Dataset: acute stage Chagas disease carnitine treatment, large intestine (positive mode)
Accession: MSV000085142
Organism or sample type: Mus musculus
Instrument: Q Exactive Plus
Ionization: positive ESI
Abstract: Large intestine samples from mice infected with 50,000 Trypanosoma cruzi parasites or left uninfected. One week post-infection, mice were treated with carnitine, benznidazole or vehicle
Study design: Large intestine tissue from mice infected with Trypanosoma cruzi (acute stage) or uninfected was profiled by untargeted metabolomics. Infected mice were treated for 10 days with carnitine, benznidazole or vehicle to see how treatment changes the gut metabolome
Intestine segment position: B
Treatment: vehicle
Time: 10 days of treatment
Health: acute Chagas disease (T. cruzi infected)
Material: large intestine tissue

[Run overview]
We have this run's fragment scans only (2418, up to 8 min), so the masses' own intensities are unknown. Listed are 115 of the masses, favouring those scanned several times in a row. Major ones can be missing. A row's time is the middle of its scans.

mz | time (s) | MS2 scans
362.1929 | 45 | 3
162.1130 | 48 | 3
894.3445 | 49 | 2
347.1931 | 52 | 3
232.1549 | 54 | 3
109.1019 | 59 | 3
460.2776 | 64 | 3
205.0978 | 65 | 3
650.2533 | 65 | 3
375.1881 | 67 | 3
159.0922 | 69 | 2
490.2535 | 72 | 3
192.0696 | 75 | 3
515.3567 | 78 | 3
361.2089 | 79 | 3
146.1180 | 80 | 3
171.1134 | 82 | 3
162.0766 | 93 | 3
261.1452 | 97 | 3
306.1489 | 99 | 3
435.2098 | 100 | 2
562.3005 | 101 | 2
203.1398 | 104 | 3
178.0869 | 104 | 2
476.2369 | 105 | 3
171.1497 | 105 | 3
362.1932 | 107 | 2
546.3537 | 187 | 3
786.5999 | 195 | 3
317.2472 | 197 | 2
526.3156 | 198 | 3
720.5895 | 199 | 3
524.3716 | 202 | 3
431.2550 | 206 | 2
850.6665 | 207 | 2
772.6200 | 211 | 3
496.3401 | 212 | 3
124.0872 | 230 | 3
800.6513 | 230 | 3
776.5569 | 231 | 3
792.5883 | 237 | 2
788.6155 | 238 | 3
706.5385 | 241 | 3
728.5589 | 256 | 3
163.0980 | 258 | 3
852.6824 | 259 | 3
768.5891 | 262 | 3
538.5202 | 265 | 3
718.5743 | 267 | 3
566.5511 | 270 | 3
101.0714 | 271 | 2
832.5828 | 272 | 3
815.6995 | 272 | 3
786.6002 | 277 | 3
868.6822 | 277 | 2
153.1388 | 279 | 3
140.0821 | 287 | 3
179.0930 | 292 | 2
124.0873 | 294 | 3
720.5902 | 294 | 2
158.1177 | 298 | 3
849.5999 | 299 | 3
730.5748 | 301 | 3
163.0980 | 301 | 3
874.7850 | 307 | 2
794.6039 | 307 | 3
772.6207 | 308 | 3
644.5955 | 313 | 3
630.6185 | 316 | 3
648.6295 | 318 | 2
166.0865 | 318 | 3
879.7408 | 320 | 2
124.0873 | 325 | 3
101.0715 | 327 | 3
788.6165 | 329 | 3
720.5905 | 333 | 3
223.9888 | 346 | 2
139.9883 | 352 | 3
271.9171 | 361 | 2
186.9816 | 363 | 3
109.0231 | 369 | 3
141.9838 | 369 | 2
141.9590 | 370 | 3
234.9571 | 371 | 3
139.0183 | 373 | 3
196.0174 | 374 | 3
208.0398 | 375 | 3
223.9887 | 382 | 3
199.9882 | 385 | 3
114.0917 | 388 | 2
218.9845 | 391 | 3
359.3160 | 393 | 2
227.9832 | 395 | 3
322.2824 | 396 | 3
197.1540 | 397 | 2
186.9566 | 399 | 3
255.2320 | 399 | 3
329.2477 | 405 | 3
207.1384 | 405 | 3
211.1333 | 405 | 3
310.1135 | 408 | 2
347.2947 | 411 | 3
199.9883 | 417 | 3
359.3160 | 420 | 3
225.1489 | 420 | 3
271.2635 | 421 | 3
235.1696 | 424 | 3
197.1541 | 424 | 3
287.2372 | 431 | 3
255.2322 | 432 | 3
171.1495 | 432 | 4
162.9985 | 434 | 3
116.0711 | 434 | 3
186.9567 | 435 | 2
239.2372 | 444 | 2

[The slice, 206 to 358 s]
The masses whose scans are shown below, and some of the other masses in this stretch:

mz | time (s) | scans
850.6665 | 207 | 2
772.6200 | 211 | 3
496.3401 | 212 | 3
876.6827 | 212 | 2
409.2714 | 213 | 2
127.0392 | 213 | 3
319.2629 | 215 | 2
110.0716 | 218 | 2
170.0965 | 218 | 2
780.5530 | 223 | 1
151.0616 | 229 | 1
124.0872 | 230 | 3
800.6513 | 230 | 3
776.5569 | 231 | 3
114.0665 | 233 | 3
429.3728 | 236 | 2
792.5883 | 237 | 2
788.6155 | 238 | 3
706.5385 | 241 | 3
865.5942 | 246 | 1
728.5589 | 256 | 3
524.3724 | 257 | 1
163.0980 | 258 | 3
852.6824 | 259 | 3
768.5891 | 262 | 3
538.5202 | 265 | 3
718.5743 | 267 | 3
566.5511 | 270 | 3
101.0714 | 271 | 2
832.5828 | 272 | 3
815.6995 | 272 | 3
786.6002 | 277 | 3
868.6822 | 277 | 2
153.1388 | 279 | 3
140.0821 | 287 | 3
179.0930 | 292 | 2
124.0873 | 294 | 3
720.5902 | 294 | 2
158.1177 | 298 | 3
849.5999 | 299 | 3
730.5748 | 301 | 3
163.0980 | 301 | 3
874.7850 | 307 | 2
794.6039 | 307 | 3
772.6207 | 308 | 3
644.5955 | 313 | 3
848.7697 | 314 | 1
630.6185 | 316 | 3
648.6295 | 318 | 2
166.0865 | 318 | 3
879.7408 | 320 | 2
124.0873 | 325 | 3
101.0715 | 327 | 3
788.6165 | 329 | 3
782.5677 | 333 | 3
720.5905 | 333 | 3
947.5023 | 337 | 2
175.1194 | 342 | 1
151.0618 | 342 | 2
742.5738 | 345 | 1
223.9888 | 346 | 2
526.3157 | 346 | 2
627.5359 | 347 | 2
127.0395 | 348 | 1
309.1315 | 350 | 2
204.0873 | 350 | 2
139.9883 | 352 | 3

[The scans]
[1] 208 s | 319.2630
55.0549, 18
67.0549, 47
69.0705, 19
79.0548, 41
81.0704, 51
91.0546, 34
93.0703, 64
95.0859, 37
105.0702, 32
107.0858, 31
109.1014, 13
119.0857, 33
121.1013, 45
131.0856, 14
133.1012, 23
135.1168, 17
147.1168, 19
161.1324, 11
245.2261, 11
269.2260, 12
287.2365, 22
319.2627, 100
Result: A weak lead: FA 20:3;O methyl ester, C21H36O3, [M+H-H2O]+.
Fragment ions: 319.2627 C21H35O2+ precursor; 287.2365 C20H31O+ (loss of CH4O); 269.2260 C20H29+; 245.2261 C18H29+ (loss of C3H6O2); 161.1324 C12H17+; 147.1168 C11H15+; 135.1168 C10H15+; 133.1012 C10H13+; 131.0856 C10H11+; 121.1013 C9H13+; 119.0857 C9H11+; 109.1014 C8H13+; 107.0858 C8H11+; 105.0702 C8H9+; 95.0859 C7H11+; 93.0703 C7H9+; 91.0546 C7H7+; 81.0704 C6H9+; 79.0548 C6H7+; 69.0705 C5H9+; 67.0549 C5H7+; 55.0549 C4H7+

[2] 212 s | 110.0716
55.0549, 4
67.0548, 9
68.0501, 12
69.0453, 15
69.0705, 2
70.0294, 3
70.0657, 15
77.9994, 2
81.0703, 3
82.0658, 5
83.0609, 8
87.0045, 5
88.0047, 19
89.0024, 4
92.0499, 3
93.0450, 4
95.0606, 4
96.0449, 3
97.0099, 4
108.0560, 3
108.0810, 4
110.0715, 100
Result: Composition C5H8N3+; not identified further.

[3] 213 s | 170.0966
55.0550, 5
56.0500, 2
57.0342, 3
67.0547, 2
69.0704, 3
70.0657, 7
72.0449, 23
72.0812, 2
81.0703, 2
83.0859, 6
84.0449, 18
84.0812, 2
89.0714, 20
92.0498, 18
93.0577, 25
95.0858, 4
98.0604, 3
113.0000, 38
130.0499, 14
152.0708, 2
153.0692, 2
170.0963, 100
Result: Composition C12H12N+; not identified further.

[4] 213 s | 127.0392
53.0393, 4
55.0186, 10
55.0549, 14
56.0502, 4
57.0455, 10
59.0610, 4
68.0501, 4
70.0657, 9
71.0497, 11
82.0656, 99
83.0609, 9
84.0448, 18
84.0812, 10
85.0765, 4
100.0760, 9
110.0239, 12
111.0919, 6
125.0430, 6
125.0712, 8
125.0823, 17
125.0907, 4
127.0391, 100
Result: Best ion formula, uncertain: C6H7O3+. This scan alone may not settle the call.

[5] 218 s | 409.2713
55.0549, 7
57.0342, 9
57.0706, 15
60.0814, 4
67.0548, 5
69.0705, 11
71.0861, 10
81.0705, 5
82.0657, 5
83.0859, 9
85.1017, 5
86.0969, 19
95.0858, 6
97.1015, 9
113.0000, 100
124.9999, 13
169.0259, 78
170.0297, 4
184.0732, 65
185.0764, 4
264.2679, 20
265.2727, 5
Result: Low-mass fragments fit 97.1015 C7H13+, 95.0858 C7H11+, 86.0969 C5H12N+, 85.1017 C6H13+, 83.0859 C6H11+, 82.0657 C5H8N+, 81.0705 C6H9+, 71.0861 C5H11+, 69.0705 C5H9+, 67.0548 C5H7+, 57.0706 C4H9+, 57.0342 C3H5O+, 55.0549 C4H7+.

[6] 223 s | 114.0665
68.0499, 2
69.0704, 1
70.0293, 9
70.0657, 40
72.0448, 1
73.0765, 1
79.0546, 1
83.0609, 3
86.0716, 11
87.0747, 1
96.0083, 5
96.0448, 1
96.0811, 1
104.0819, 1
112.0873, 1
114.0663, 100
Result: Likely formula C4H7N3O ([M+H]+, ion C4H8N3O+).

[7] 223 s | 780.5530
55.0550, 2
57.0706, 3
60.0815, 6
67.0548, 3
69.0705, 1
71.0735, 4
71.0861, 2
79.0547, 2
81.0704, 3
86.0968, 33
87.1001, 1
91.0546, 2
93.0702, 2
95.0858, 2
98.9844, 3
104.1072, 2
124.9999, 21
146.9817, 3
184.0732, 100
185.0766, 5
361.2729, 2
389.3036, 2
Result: A weak lead: PC 36:5, C44H78NO8P, [M+H]+.
Fragment ions: 184.0732 C5H15NO4P+; 124.9999 C2H6O4P+; 86.0968 C5H12N+; 60.0815 C3H10N+

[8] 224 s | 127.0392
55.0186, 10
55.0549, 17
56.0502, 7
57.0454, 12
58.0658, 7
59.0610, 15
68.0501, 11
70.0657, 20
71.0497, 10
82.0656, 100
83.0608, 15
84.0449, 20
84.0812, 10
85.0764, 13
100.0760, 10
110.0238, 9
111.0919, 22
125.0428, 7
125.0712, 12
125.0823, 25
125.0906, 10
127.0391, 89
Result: Low-mass fragments fit 71.0497 C4H7O+, 57.0454 C2H5N2+, 55.0549 C4H7+, 55.0186 C3H3O+.

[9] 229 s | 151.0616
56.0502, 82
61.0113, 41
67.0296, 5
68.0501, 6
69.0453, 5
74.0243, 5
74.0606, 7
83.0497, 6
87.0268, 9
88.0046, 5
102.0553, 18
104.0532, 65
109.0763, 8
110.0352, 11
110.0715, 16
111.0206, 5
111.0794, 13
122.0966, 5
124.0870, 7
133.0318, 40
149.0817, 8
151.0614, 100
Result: Best ion formula, uncertain: C6H7N4O+.

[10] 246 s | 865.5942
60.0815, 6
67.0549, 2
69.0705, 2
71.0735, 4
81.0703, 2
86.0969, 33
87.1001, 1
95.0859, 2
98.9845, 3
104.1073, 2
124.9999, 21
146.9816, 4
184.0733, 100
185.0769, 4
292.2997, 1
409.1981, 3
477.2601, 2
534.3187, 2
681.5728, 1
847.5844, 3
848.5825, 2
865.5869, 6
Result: Low-mass fragments fit 86.0969 C5H12N+, 60.0815 C3H10N+.

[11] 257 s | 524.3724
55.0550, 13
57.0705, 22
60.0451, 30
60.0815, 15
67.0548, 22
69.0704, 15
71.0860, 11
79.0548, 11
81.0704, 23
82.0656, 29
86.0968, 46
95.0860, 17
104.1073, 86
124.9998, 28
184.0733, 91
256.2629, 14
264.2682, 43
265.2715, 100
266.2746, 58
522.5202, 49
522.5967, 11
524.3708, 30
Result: Lipid: LPC 18:0 (C26H54NO7P, [M+H]+). Branching and the place of the chain on the backbone are not determined.
Fragment ions: 524.3708 C26H55NO7P+ precursor; 264.2682 C18H34N+; 256.2629 C16H34NO+; 184.0733 C5H15NO4P+; 124.9998 C2H6O4P+; 104.1073 C5H14NO+; 95.0860 C7H11+; 86.0968 C5H12N+; 82.0656 C5H8N+; 81.0704 C6H9+; 79.0548 C6H7+; 71.0860 C5H11+; 69.0704 C5H9+; 67.0548 C5H7+; 60.0815 C3H10N+; 60.0451 C2H6NO+; 57.0705 C4H9+; 55.0550 C4H7+

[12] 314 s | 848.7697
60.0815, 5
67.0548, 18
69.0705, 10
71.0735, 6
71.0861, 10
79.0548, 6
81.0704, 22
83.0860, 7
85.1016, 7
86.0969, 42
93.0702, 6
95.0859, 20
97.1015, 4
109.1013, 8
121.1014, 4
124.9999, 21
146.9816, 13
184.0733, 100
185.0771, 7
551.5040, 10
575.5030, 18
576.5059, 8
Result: Low-mass fragments fit 109.1013 C8H13+, 95.0859 C7H11+, 93.0702 C7H9+, 86.0969 C5H12N+, 85.1016 C6H13+, 83.0860 C6H11+, 81.0704 C6H9+, 79.0548 C6H7+, 71.0861 C5H11+, 69.0705 C5H9+, 67.0548 C5H7+, 60.0815 C3H10N+.

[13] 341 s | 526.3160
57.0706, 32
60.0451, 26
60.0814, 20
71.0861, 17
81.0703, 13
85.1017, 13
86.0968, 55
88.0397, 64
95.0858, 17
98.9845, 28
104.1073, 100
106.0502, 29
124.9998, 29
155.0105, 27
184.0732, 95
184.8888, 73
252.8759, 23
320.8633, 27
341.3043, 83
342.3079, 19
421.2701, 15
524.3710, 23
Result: A weak lead: LPS 18:0, C24H48NO9P, [M+H]+.
Fragment ions: 341.3043 C21H41O3+; 184.0732 C5H15NO4P+; 155.0105 C3H8O5P+; 124.9998 C2H6O4P+; 106.0502 C3H8NO3+; 104.1073 C5H14NO+; 98.9845 H4O4P+; 95.0858 C7H11+; 88.0397 C3H6NO2+; 86.0968 C5H12N+; 85.1017 C6H13+; 81.0703 C6H9+; 71.0861 C5H11+; 60.0814 C3H10N+; 60.0451 C2H6NO+; 57.0706 C4H9+

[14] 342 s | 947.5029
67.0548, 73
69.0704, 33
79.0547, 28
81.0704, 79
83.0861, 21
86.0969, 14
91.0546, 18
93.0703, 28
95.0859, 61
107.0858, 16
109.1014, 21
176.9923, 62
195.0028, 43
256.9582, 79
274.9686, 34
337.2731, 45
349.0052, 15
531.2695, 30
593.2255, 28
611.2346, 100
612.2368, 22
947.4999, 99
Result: Low-mass fragments fit 109.1014 C8H13+, 107.0858 C8H11+, 95.0859 C7H11+, 93.0703 C7H9+, 91.0546 C7H7+, 86.0969 C5H12N+, 83.0861 C6H11+, 81.0704 C6H9+, 79.0547 C6H7+, 69.0704 C5H9+, 67.0548 C5H7+.

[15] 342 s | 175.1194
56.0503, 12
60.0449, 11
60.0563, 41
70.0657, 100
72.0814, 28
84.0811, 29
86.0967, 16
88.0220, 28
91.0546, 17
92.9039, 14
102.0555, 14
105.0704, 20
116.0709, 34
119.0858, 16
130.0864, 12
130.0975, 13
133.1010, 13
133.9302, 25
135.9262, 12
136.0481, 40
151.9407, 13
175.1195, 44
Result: [M+H]+ of C6H14N4O2; best candidate, uncertain: Arginine, NC(N)=NCCCC(N)C(=O)O.
Chance of each structure for C6H14N4O2 [M+H]+: Arginine, NC(N)=NCCCC(N)C(=O)O: 58%; none of these: 42%
Fragment ions: 175.1195 C6H15N4O2+ precursor; 130.0975 C5H12N3O+ (loss of CH3NO); 116.0709 C5H10NO2+ (loss of CH5N3); 102.0555 C4H8NO2+ (loss of C2H7N3); 86.0967 C5H12N+ (loss of CH3N3O2); 84.0811 C5H10N+ (loss of CH5N3O2); 72.0814 C4H10N+; 70.0657 C4H8N+; 60.0449 C2H6NO+; 56.0503 C3H6N+

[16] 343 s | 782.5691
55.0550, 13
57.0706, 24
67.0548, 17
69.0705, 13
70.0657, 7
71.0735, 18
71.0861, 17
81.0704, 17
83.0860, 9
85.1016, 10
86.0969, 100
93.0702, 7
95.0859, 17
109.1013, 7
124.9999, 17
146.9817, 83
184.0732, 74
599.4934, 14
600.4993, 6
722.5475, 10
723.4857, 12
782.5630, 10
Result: Likely formula C42H82NO8P ([M+Na]+, ion C42H82NNaO8P+).
Fragment ions: 782.5630 C42H82NNaO8P+ precursor; 722.5475 C40H78NNaO6P+ (loss of C2H4O2); 146.9817 C2H5NaO4P+; 109.1013 C8H13+; 95.0859 C7H11+; 93.0702 C7H9+; 86.0969 C5H12N+; 85.1016 C6H13+; 83.0860 C6H11+; 81.0704 C6H9+; 71.0861 C5H11+; 70.0657 C4H8N+; 69.0705 C5H9+; 67.0548 C5H7+; 57.0706 C4H9+; 55.0550 C4H7+

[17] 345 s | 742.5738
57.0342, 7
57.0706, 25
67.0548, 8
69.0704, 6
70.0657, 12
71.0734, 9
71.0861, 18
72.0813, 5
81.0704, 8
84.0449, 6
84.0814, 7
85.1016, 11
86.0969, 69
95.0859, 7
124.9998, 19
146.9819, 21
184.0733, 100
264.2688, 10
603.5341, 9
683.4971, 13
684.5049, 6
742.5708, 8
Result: Best ion formula, uncertain: C40H82NNaO7P+.
Fragment ions: 742.5708 C40H82NNaO7P+ precursor; 683.4971 C37H73NaO7P+ (loss of C3H9N); 264.2688 C18H34N+; 146.9819 C2H5NaO4P+; 95.0859 C7H11+; 86.0969 C5H12N+; 85.1016 C6H13+; 84.0814 C5H10N+; 84.0449 C4H6NO+; 81.0704 C6H9+; 72.0813 C4H10N+; 71.0861 C5H11+; 70.0657 C4H8N+; 69.0704 C5H9+; 67.0548 C5H7+; 57.0706 C4H9+; 57.0342 C3H5O+

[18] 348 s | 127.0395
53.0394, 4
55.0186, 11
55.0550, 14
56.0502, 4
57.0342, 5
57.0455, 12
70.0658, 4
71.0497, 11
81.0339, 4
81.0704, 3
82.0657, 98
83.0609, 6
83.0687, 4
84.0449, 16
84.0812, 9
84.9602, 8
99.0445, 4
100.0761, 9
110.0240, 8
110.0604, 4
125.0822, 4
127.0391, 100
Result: Best ion formula, uncertain: C6H7O3+.

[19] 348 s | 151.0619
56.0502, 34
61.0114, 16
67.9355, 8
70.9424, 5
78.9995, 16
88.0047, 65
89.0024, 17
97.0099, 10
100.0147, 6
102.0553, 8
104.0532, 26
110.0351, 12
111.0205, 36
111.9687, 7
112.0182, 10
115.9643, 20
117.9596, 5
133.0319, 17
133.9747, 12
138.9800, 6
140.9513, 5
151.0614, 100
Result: Likely formula C6H6N4O ([M+H]+, ion C6H7N4O+).

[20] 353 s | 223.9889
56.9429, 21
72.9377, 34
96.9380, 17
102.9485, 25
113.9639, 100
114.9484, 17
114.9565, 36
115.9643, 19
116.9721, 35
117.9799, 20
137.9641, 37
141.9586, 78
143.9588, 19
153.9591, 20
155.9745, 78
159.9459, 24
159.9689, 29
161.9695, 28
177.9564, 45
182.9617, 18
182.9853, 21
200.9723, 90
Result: Likely inorganic or metal-containing ion.

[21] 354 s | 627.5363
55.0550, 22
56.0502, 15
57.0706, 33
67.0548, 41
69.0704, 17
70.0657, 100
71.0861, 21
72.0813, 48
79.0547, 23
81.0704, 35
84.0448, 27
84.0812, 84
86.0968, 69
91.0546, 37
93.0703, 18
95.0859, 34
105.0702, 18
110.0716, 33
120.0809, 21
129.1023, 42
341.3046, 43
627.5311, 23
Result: Low-mass fragments fit 120.0809 C8H10N+, 110.0716 C5H8N3+, 105.0702 C8H9+, 95.0859 C7H11+, 93.0703 C7H9+, 91.0546 C7H7+, 86.0968 C5H12N+, 84.0812 C5H10N+, 84.0448 C4H6NO+, 81.0704 C6H9+, 79.0547 C6H7+, 72.0813 C4H10N+, 71.0861 C5H11+, 70.0657 C4H8N+, 69.0704 C5H9+, 67.0548 C5H7+, 57.0706 C4H9+, 56.0502 C3H6N+, 55.0550 C4H7+.

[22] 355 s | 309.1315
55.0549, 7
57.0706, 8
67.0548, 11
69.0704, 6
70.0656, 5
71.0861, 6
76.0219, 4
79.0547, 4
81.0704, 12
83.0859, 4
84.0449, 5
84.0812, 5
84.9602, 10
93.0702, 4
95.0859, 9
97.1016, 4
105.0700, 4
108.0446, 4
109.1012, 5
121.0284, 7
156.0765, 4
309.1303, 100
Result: Low-mass fragments fit 156.0765 C6H10N3O2+, 109.1012 C8H13+, 108.0446 C6H6NO+, 105.0700 C8H9+, 97.1016 C7H13+, 95.0859 C7H11+, 93.0702 C7H9+, 84.0812 C5H10N+, 84.0449 C4H6NO+, 83.0859 C6H11+, 81.0704 C6H9+, 79.0547 C6H7+, 71.0861 C5H11+, 70.0656 C4H8N+, 69.0704 C5H9+, 67.0548 C5H7+, 57.0706 C4H9+, 55.0549 C4H7+.

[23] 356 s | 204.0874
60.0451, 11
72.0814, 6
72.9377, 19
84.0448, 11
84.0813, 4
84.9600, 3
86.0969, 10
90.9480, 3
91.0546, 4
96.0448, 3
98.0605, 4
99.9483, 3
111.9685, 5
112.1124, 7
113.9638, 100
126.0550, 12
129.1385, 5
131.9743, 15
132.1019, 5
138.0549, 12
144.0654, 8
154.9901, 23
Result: Best ion formula, uncertain: C8H14NO5+. This scan alone may not settle the call. Some main peaks are unassigned, so the spectrum may be mixed.

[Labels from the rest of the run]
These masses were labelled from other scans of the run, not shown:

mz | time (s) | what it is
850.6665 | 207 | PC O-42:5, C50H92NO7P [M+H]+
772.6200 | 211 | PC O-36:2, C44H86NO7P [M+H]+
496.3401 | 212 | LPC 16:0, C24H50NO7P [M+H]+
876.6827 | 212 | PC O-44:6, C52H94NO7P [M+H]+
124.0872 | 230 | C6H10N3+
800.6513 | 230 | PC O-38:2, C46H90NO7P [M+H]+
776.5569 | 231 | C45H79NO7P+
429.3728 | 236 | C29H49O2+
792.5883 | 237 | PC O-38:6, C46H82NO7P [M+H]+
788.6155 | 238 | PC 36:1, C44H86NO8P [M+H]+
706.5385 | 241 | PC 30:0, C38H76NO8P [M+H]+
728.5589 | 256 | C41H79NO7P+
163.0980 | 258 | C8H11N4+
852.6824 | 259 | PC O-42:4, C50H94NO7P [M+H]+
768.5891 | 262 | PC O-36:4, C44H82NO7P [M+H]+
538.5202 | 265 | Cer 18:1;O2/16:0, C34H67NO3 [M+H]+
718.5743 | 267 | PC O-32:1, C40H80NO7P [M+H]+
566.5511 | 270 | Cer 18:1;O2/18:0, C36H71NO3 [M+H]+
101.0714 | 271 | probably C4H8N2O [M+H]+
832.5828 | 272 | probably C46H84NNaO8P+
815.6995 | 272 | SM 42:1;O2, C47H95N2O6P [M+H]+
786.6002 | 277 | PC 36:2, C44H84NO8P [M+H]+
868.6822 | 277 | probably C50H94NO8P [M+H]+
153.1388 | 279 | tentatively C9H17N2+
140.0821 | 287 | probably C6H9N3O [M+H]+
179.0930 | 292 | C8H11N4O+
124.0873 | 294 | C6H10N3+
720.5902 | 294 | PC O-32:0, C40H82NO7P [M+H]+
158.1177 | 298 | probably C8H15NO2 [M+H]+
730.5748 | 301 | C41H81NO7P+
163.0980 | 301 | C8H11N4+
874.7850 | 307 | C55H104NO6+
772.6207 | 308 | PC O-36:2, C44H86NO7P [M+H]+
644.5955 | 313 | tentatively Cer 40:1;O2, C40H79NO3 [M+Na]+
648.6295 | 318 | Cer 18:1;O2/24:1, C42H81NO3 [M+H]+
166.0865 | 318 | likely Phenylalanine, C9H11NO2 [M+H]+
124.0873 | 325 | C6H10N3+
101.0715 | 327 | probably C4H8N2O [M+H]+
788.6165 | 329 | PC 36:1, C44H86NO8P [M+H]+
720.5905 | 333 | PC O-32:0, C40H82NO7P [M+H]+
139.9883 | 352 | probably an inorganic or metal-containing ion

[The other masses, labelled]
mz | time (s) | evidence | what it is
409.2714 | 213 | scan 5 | unassigned
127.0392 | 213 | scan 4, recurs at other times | tentatively C6H7O3+ (perhaps background, or a peak's tail)
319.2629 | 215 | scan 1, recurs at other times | tentatively FA 20:3;O methyl ester, C21H36O3 [M+H-H2O]+ (perhaps background, or a peak's tail)
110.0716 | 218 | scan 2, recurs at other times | probably C5H8N3+ (perhaps background, or a peak's tail)
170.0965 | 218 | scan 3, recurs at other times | probably C12H12N+ (perhaps background, or a peak's tail)
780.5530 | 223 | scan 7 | tentatively PC 36:5, C44H78NO8P [M+H]+
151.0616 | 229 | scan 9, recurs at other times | tentatively C6H7N4O+ (perhaps background, or a peak's tail)
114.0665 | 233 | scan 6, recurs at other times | probably C4H7N3O [M+H]+ (perhaps background, or a peak's tail)
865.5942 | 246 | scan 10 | unassigned
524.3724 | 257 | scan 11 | LPC 18:0, C26H54NO7P [M+H]+
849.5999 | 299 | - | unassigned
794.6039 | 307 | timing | probably [M+Na]+ of the molecule that gives 772.6207 (PC O-36:2)
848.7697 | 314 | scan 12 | unassigned
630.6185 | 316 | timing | probably [M+H-H2O]+ of the molecule that gives 648.6295 (Cer 18:1;O2/24:1)
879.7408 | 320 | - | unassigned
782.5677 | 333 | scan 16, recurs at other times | probably C42H82NO8P [M+Na]+ (perhaps background, or a peak's tail)
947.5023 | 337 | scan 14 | unassigned
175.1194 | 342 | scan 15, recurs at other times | tentatively Arginine, C6H14N4O2 [M+H]+ (perhaps background, or a peak's tail)
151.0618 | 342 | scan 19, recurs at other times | probably C6H6N4O [M+H]+ (perhaps background, or a peak's tail)
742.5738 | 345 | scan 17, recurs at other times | tentatively C40H82NNaO7P+ (perhaps background, or a peak's tail)
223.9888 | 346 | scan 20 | probably an inorganic or metal-containing ion
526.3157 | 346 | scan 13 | tentatively LPS 18:0, C24H48NO9P [M+H]+
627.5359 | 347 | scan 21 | unassigned
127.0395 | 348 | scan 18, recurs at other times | tentatively C6H7O3+ (perhaps background, or a peak's tail)
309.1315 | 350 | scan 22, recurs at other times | unassigned (perhaps background, or a peak's tail)
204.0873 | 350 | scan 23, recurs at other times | tentatively C8H14NO5+ (the spectrum may be mixed) (perhaps background, or a peak's tail)

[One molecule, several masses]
- At 308 s, 2 masses probably come from one molecule, PC O-36:2 (C44H86NO7P): 772.6207 [M+H]+ and 794.6039 [M+Na]+.
- At 318 s, 2 masses probably come from one molecule, Cer 18:1;O2/24:1 (C42H81NO3): 648.6295 [M+H]+ and 630.6185 [M+H-H2O]+.